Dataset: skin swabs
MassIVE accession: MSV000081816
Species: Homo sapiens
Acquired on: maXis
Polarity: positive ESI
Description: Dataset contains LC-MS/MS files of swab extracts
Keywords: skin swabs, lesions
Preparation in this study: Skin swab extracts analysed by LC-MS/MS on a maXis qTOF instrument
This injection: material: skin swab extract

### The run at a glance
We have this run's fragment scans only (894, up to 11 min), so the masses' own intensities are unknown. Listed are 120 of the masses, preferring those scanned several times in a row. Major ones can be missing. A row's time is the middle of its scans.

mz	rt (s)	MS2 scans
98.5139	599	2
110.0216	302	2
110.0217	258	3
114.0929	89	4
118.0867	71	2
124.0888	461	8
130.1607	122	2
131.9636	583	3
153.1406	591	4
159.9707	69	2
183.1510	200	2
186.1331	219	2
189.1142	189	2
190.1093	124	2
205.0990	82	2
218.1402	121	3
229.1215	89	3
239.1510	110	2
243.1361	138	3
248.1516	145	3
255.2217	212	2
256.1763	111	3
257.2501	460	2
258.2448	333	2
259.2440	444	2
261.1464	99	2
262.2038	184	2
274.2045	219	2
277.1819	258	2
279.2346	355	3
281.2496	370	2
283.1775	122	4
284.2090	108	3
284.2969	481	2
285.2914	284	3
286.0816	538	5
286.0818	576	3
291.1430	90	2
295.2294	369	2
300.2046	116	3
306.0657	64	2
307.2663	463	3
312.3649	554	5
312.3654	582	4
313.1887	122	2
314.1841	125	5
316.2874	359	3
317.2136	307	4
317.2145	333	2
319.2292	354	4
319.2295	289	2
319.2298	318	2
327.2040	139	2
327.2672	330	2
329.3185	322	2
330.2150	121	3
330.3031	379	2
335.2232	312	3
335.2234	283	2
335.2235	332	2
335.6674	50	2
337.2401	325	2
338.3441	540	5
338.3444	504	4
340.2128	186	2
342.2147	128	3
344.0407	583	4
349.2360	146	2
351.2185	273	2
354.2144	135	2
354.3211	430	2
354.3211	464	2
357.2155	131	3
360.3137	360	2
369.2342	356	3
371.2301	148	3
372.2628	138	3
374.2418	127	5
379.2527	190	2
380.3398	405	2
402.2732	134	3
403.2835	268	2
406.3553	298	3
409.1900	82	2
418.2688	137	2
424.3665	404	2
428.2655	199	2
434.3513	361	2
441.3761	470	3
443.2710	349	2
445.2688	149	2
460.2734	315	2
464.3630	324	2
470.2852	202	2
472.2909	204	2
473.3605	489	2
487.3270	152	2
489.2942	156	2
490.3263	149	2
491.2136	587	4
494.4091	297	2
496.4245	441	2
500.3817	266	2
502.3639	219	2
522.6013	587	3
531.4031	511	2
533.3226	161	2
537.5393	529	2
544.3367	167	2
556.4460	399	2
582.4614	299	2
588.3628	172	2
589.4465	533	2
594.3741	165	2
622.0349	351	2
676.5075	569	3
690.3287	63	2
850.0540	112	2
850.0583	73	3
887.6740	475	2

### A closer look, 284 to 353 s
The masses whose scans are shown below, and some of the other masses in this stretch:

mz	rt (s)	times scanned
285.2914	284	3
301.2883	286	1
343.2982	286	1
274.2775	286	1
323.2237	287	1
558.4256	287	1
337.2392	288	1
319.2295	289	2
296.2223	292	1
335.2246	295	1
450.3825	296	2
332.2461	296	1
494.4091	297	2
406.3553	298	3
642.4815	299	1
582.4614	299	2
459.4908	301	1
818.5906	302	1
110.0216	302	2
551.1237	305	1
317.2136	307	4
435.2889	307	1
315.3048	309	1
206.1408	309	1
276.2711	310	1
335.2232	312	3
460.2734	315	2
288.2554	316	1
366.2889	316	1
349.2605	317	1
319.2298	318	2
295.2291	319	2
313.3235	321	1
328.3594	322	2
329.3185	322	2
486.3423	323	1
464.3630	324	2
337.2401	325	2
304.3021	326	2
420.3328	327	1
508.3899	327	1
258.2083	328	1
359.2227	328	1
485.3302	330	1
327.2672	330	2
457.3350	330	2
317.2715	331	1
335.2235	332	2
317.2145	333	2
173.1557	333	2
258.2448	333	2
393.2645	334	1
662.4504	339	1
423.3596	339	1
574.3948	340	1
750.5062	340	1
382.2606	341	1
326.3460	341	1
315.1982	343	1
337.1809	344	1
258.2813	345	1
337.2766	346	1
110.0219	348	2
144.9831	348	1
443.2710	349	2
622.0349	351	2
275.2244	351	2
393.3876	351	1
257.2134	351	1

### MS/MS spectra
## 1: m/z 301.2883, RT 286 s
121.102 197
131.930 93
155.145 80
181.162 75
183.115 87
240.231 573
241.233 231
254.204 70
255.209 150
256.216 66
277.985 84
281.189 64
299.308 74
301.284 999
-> Tentative composition C17H37N2O2+. A better scan would help confirm this.

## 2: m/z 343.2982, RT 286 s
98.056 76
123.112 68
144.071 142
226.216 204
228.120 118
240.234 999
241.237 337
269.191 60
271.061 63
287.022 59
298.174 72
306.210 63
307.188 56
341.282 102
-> Ion formula C19H39N2O3+; adduct and structure open. A better scan would help confirm this. Estimated probability 0.97.
Assigned peaks: 226.216: C14H28NO+; 240.234: C15H30NO+

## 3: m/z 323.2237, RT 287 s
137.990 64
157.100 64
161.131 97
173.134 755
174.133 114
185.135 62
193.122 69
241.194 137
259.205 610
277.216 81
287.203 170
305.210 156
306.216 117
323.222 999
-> Tentative composition C19H31O4+. Estimated probability 0.79.
Assigned peaks: 157.100: C12H13+; 161.131: C12H17+; 173.134: C13H17+; 193.122: C12H17O2+; 241.194: C18H25+; 259.205: C18H27O+ (loss of CH2O2 + H2O); 277.216: C18H29O2+ (loss of CH2O2); 287.203: C19H27O2+ (loss of 2 H2O); 305.210: C19H29O3+ (loss of H2O); 323.222: C19H31O4+ (precursor)

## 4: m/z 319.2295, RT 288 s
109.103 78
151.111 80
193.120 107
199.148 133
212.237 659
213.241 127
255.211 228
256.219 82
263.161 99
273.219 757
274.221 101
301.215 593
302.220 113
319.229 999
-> Tentative composition C20H31O3+. Estimated probability 0.80.
Assigned peaks: 151.111: C10H15O+; 193.120: C12H17O2+; 199.148: C15H19+; 255.211: C19H27+ (loss of CH2O2 + H2O); 263.161: C16H23O3+ (loss of C4H8); 273.219: C19H29O+ (loss of CH2O2); 301.215: C20H29O2+ (loss of H2O); 319.229: C20H31O3+ (precursor)
Candidates for C20H30O3 [M+H]+, with the chance of each: 0.18 Isosteviol, CC12CCC3C(CCC4C(C)(C(=O)O)CCCC34C)(CC1=O)C2; 0.82 something else

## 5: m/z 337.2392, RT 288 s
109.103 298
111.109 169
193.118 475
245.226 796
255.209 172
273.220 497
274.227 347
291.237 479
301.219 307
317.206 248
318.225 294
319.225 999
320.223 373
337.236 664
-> Ion C20H33O4+, likely [M+H]+ of C20H32O4; structure open. Estimated probability 0.70.
Assigned peaks: 109.103: C8H13+; 245.226: C18H29+ (loss of C2H4O4); 255.209: C19H27+; 273.220: C19H29O+ (loss of CH2O2 + H2O); 301.219: C20H29O2+ (loss of 2 H2O); 319.225: C20H31O3+ (loss of H2O); 337.236: C20H33O4+ (precursor)

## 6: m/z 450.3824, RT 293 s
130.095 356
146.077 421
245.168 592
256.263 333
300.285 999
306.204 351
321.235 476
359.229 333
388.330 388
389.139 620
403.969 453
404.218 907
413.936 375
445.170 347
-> No confident match or formula.

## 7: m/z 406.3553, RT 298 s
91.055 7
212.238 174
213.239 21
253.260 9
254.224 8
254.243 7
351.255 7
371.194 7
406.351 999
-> Ion C22H48NO5+, likely [M+H]+ of C22H47NO5; structure open. A better scan would help confirm this. Estimated probability 0.80.
Assigned peaks: 91.055: C7H7+; 212.238: C14H30N+; 406.351: C22H48NO5+ (precursor)
Candidates for C22H47NO5 [M+H]+, with the chance of each: 0.17 CCCCCCCCCCCCNCCOCCOCCOCCOCCO (in silico); 0.83 something else

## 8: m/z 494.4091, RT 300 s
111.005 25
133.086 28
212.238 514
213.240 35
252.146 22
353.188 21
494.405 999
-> Tentative composition C26H56NO7+. A better scan would help confirm this. Estimated probability 0.68.
Assigned peaks: 212.238: C14H30N+; 252.146: C10H22NO6+; 494.405: C26H56NO7+ (precursor)

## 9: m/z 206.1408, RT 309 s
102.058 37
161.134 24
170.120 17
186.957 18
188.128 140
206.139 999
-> Ion formula C9H20NO4+; adduct and structure open. Estimated probability 0.92.
Assigned peaks: 188.128: C9H18NO3+ (loss of H2O); 206.139: C9H20NO4+ (precursor)
Candidates for C9H19NO4 [M+H]+, with the chance of each: 0.07 Dexpanthenol, CC(C)(CO)C(O)C(=O)NCCCO; 0.04 2-propylazepane-3,4,5,6-tetrol, CCCC1NCC(O)C(O)C(O)C1O; 0.89 something else

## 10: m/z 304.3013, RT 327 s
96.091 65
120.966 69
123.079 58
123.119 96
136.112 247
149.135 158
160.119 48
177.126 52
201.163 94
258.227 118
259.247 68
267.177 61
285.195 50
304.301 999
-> Tentative composition C21H38N+. A better scan would help confirm this.

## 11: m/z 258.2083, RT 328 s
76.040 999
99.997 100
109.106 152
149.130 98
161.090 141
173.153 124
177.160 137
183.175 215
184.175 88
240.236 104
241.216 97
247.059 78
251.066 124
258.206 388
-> Ion C14H28NO3+, likely [M+H]+ of C14H27NO3; structure open. Estimated probability 0.70. Likely class: Carboxylic acids and derivatives.
Assigned peaks: 76.040: C2H6NO2+; 173.153: C10H21O2+ (loss of C4H7NO); 183.175: C12H23O+ (loss of C2H5NO2); 258.206: C14H28NO3+ (precursor)

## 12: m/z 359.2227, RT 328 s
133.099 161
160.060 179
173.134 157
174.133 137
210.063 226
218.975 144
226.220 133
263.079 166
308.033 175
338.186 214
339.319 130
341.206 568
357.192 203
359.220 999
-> Ion formula C20H32NaO4+; adduct and structure open. A better scan would help confirm this.

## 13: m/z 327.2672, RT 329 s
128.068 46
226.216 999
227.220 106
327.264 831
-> Ion C18H35N2O3+, likely [M+H]+ of C18H34N2O3; structure open. Estimated probability 0.85.
Assigned peaks: 226.216: C14H28NO+; 327.264: C18H35N2O3+ (precursor)

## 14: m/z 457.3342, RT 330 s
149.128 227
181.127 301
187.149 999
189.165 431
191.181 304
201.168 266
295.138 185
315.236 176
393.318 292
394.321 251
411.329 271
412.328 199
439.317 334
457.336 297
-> Tentative composition C29H45O4+. Estimated probability 0.56.
Assigned peaks: 187.149: C14H19+; 189.165: C14H21+; 191.181: C14H23+; 393.318: C28H41O+ (loss of CH2O2 + H2O); 411.329: C28H43O2+ (loss of CH2O2); 439.317: C29H43O3+ (loss of H2O); 457.336: C29H45O4+ (precursor)

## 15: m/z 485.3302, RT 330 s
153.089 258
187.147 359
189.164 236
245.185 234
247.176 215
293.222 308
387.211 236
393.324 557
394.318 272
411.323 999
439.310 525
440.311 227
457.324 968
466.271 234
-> Ion formula C30H45O5+; adduct and structure open. A better scan would help confirm this. Much of the strong signal is not assigned to this ion.

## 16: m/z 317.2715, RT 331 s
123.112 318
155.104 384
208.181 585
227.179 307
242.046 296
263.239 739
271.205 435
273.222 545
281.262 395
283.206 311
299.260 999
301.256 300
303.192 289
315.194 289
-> Neutral losses: H2O to 299.260, 3 H2O to 263.239. Formula candidates: C18H37O4+ 0.18.

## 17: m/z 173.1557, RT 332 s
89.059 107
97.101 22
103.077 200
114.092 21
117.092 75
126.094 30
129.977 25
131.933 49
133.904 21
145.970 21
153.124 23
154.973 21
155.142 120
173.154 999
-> Ion C10H21O2+, likely [M+H]+ of C10H20O2; structure open. A better scan would help confirm this. Estimated probability 0.85.
Assigned peaks: 97.101: C7H13+ (loss of C3H8O2); 103.077: C5H11O2+ (loss of C5H10); 117.092: C6H13O2+ (loss of C4H8); 155.142: C10H19O+ (loss of H2O); 173.154: C10H21O2+ (precursor)
Candidates for C10H20O2 [M+H]+, with the chance of each: 0.35 Capric acid, CCCCCCCCCC(=O)O; 0.19 Methyl nonanoate, CCCCCCCCC(=O)OC; 0.03 2-methyl-3-(2-methylbutyl)-1,4-dioxane, CCC(C)CC1OCCOC1C; 0.43 something else

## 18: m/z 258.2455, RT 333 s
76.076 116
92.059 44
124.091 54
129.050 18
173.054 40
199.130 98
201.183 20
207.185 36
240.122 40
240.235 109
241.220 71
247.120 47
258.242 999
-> Ion formula C15H32NO2+; adduct and structure open. A better scan would help confirm this.

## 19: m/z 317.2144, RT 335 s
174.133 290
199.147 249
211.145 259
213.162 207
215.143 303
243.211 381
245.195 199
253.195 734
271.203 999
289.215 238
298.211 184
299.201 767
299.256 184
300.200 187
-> Ion C20H29O3+, likely [M+H]+ of C20H28O3; structure open. A better scan would help confirm this. Estimated probability 0.75.
Assigned peaks: 199.147: C15H19+; 213.162: C16H21+; 215.143: C15H19O+; 243.211: C18H27+ (loss of C2H2O3); 253.195: C19H25+ (loss of CH2O2 + H2O); 271.203: C19H27O+ (loss of CH2O2); 289.215: C19H29O2+ (loss of CO); 299.201: C20H27O2+ (loss of H2O)

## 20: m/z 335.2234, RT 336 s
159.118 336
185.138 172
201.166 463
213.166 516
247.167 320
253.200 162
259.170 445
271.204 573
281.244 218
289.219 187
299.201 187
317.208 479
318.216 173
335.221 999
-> Tentative composition C20H31O4+. Estimated probability 0.78.
Assigned peaks: 159.118: C12H15+; 213.166: C16H21+; 247.167: C16H23O2+ (loss of C4H8O2); 259.170: C17H23O2+ (loss of C3H8O2); 271.204: C19H27O+ (loss of CH2O2 + H2O); 289.219: C19H29O2+ (loss of CH2O2); 299.201: C20H27O2+ (loss of 2 H2O); 317.208: C20H29O3+ (loss of H2O); 335.221: C20H31O4+ (precursor)

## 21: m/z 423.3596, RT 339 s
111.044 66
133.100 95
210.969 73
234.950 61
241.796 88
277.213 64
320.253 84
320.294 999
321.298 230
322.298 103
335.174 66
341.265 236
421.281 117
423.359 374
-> [M+H]+ of C25H46N2O3; a weak lead is CCCCCC=CCC=CCCCCCCCC(=O)NCCC[N+](C)(C)CC(=O)[O-] or something close to it. A better scan would help confirm this. Estimated probability 0.60.
Assigned peaks: 111.044: C6H7O2+; 133.100: C10H13+; 277.213: C18H29O2+; 320.294: C21H38NO+; 423.359: C25H47N2O3+ (precursor)

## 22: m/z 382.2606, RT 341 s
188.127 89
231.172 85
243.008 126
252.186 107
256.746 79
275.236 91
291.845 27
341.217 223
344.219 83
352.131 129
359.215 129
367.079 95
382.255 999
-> Tentative composition C19H37NNaO5+. Another ion of the same compound would help confirm this.

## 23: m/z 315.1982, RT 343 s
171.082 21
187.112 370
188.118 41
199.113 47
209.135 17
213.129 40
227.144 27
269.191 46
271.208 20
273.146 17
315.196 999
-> Formula C20H26O3, ion [M+H]+. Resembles 1,4a-dimethyl-9-oxo-7-propan-2-yl-3,4,10,10a-tetrahydro-2H-phenanthrene-1-carboxylic acid (CC(C)c1ccc2c(c1)C(=O)CC1C(C)(C(=O)O)CCCC21C) but not peak for peak; possibly an isomer.
Assigned peaks: 171.082: C12H11O+; 187.112: C13H15O+; 199.113: C14H15O+; 209.135: C16H17+; 213.129: C15H17O+; 227.144: C16H19O+ (loss of C4H8O2); 269.191: C19H25O+ (loss of CH2O2); 271.208: C19H27O+ (loss of CO2); 273.146: C17H21O3+ (loss of C3H6); 315.196: C20H27O3+ (precursor)

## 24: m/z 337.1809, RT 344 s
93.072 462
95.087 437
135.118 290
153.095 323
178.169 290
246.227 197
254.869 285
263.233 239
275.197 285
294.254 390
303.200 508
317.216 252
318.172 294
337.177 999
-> Elutes with scan 23, and the two masses fit one molecule, C20H26O3, as [M+H]+ there and [M+Na]+ here. That would make the ion C20H26NaO3+.

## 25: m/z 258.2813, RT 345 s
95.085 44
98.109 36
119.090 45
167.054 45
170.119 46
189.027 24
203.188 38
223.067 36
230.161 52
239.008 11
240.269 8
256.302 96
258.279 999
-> Tentative composition C16H36NO+. A better scan would help confirm this.

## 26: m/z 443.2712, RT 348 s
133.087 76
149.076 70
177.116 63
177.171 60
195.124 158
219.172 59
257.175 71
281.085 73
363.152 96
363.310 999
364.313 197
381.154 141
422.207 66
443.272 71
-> Tentative composition C20H43O8S+. A better scan would help confirm this. Estimated probability 0.72.
Assigned peaks: 133.087: C6H13O3+; 195.124: C8H19O5+; 219.172: C15H23O+; 363.310: C20H43O5+ (loss of SO3)
Candidates for C20H42O8S [M+H]+, with the chance of each: 0.36 CCCCCCCCCCCCOCCOCCOCCOCCOS(=O)(=O)O; 0.64 something else

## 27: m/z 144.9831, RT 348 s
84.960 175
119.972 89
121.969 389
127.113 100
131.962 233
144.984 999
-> Tentative composition C5H2N2NaS+. A better scan would help confirm this.

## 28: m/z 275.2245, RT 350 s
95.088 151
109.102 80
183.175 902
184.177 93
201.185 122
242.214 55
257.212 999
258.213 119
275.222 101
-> [M+H]+ of MG 12:0, C15H30O4. Estimated probability 0.92.
Assigned peaks: 109.102: C8H13+; 183.175: C12H23O+ (loss of C3H8O3); 201.185: C12H25O2+ (loss of C3H6O2); 257.212: C15H29O3+ (loss of H2O); 275.222: C15H31O4+ (precursor)

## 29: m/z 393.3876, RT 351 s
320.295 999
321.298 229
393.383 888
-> Formula candidates: C25H49N2O+ 0.11.

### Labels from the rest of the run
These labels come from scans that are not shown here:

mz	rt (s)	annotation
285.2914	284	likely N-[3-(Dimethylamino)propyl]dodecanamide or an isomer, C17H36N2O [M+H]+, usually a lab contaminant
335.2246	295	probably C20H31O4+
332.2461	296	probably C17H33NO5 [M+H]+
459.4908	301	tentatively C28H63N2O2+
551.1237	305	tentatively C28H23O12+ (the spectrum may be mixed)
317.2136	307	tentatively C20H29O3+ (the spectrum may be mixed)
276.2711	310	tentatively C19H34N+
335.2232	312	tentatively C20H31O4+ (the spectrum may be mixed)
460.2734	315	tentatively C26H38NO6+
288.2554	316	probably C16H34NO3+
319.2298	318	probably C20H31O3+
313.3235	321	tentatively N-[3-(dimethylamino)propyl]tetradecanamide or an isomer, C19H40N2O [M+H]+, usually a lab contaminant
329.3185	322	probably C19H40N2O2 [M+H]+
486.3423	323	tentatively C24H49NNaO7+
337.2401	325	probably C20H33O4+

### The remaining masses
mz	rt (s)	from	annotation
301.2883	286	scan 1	tentatively C17H37N2O2+
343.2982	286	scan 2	probably C19H39N2O3+
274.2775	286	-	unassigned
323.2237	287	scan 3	tentatively C19H31O4+
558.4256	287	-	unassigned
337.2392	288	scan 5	probably C20H32O4 [M+H]+
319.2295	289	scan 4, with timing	probably [M+H-H2O]+ of the molecule that gives 337.2392 (C20H32O4)
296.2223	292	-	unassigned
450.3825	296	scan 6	unassigned
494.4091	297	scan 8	tentatively C26H56NO7+
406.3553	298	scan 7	probably C22H47NO5 [M+H]+
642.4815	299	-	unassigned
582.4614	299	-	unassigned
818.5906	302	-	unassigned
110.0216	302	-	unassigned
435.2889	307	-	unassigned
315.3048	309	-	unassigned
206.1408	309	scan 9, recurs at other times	C9H20NO4+ (perhaps background, or a peak's tail)
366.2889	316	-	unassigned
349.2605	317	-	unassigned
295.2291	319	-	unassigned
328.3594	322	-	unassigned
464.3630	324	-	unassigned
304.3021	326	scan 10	tentatively C21H38N+
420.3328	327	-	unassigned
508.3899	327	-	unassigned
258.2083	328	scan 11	probably C14H27NO3 [M+H]+
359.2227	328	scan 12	probably C20H32NaO4+
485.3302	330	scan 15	probably C30H45O5+ (the spectrum may be mixed)
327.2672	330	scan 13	probably C18H34N2O3 [M+H]+
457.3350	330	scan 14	tentatively C29H45O4+
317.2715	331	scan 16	unassigned
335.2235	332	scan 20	tentatively C20H31O4+
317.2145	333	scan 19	probably C20H28O3 [M+H]+
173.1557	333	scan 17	probably C10H20O2 [M+H]+
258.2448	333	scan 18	probably C15H32NO2+
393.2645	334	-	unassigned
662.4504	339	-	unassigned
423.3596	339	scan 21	tentatively CCCCCC=CCC=CCCCCCCCC(=O)NCCC[N+](C)(C)CC(=O)[O-] or an isomer, C25H46N2O3 [M+H]+
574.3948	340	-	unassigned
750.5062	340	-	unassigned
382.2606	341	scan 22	tentatively C19H37NNaO5+
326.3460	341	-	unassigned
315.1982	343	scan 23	tentatively 1,4a-dimethyl-9-oxo-7-propan-2-yl-3,4,10,10a-tetrahydro-2H-phenanthrene-1-carboxylic acid or an isomer, C20H26O3 [M+H]+
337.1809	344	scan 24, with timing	probably [M+Na]+ of the molecule that gives 315.1982 (C20H26O3)
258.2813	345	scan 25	tentatively C16H36NO+
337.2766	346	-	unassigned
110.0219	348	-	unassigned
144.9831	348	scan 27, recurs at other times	tentatively C5H2N2NaS+ (perhaps background, or a peak's tail)
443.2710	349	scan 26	tentatively C20H43O8S+
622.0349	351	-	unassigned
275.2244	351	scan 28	MG 12:0, C15H30O4 [M+H]+
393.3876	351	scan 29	unassigned
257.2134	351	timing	probably [M+H-H2O]+ of the molecule that gives 275.2244 (MG 12:0)

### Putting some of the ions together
- At 288 s, 2 masses probably come from one molecule, C20H32O4: 337.2392 [M+H]+ and 319.2295 [M+H-H2O]+.
- At 343 s, 2 masses probably come from one molecule, tentatively 1,4a-dimethyl-9-oxo-7-propan-2-yl-3,4,10,10a-tetrahydro-2H-phenanthrene-1-carboxylic acid or an isomer (C20H26O3): 315.1982 [M+H]+ and 337.1809 [M+Na]+.
- At 351 s, 2 masses probably come from one molecule, MG 12:0 (C15H30O4): 275.2244 [M+H]+ and 257.2134 [M+H-H2O]+.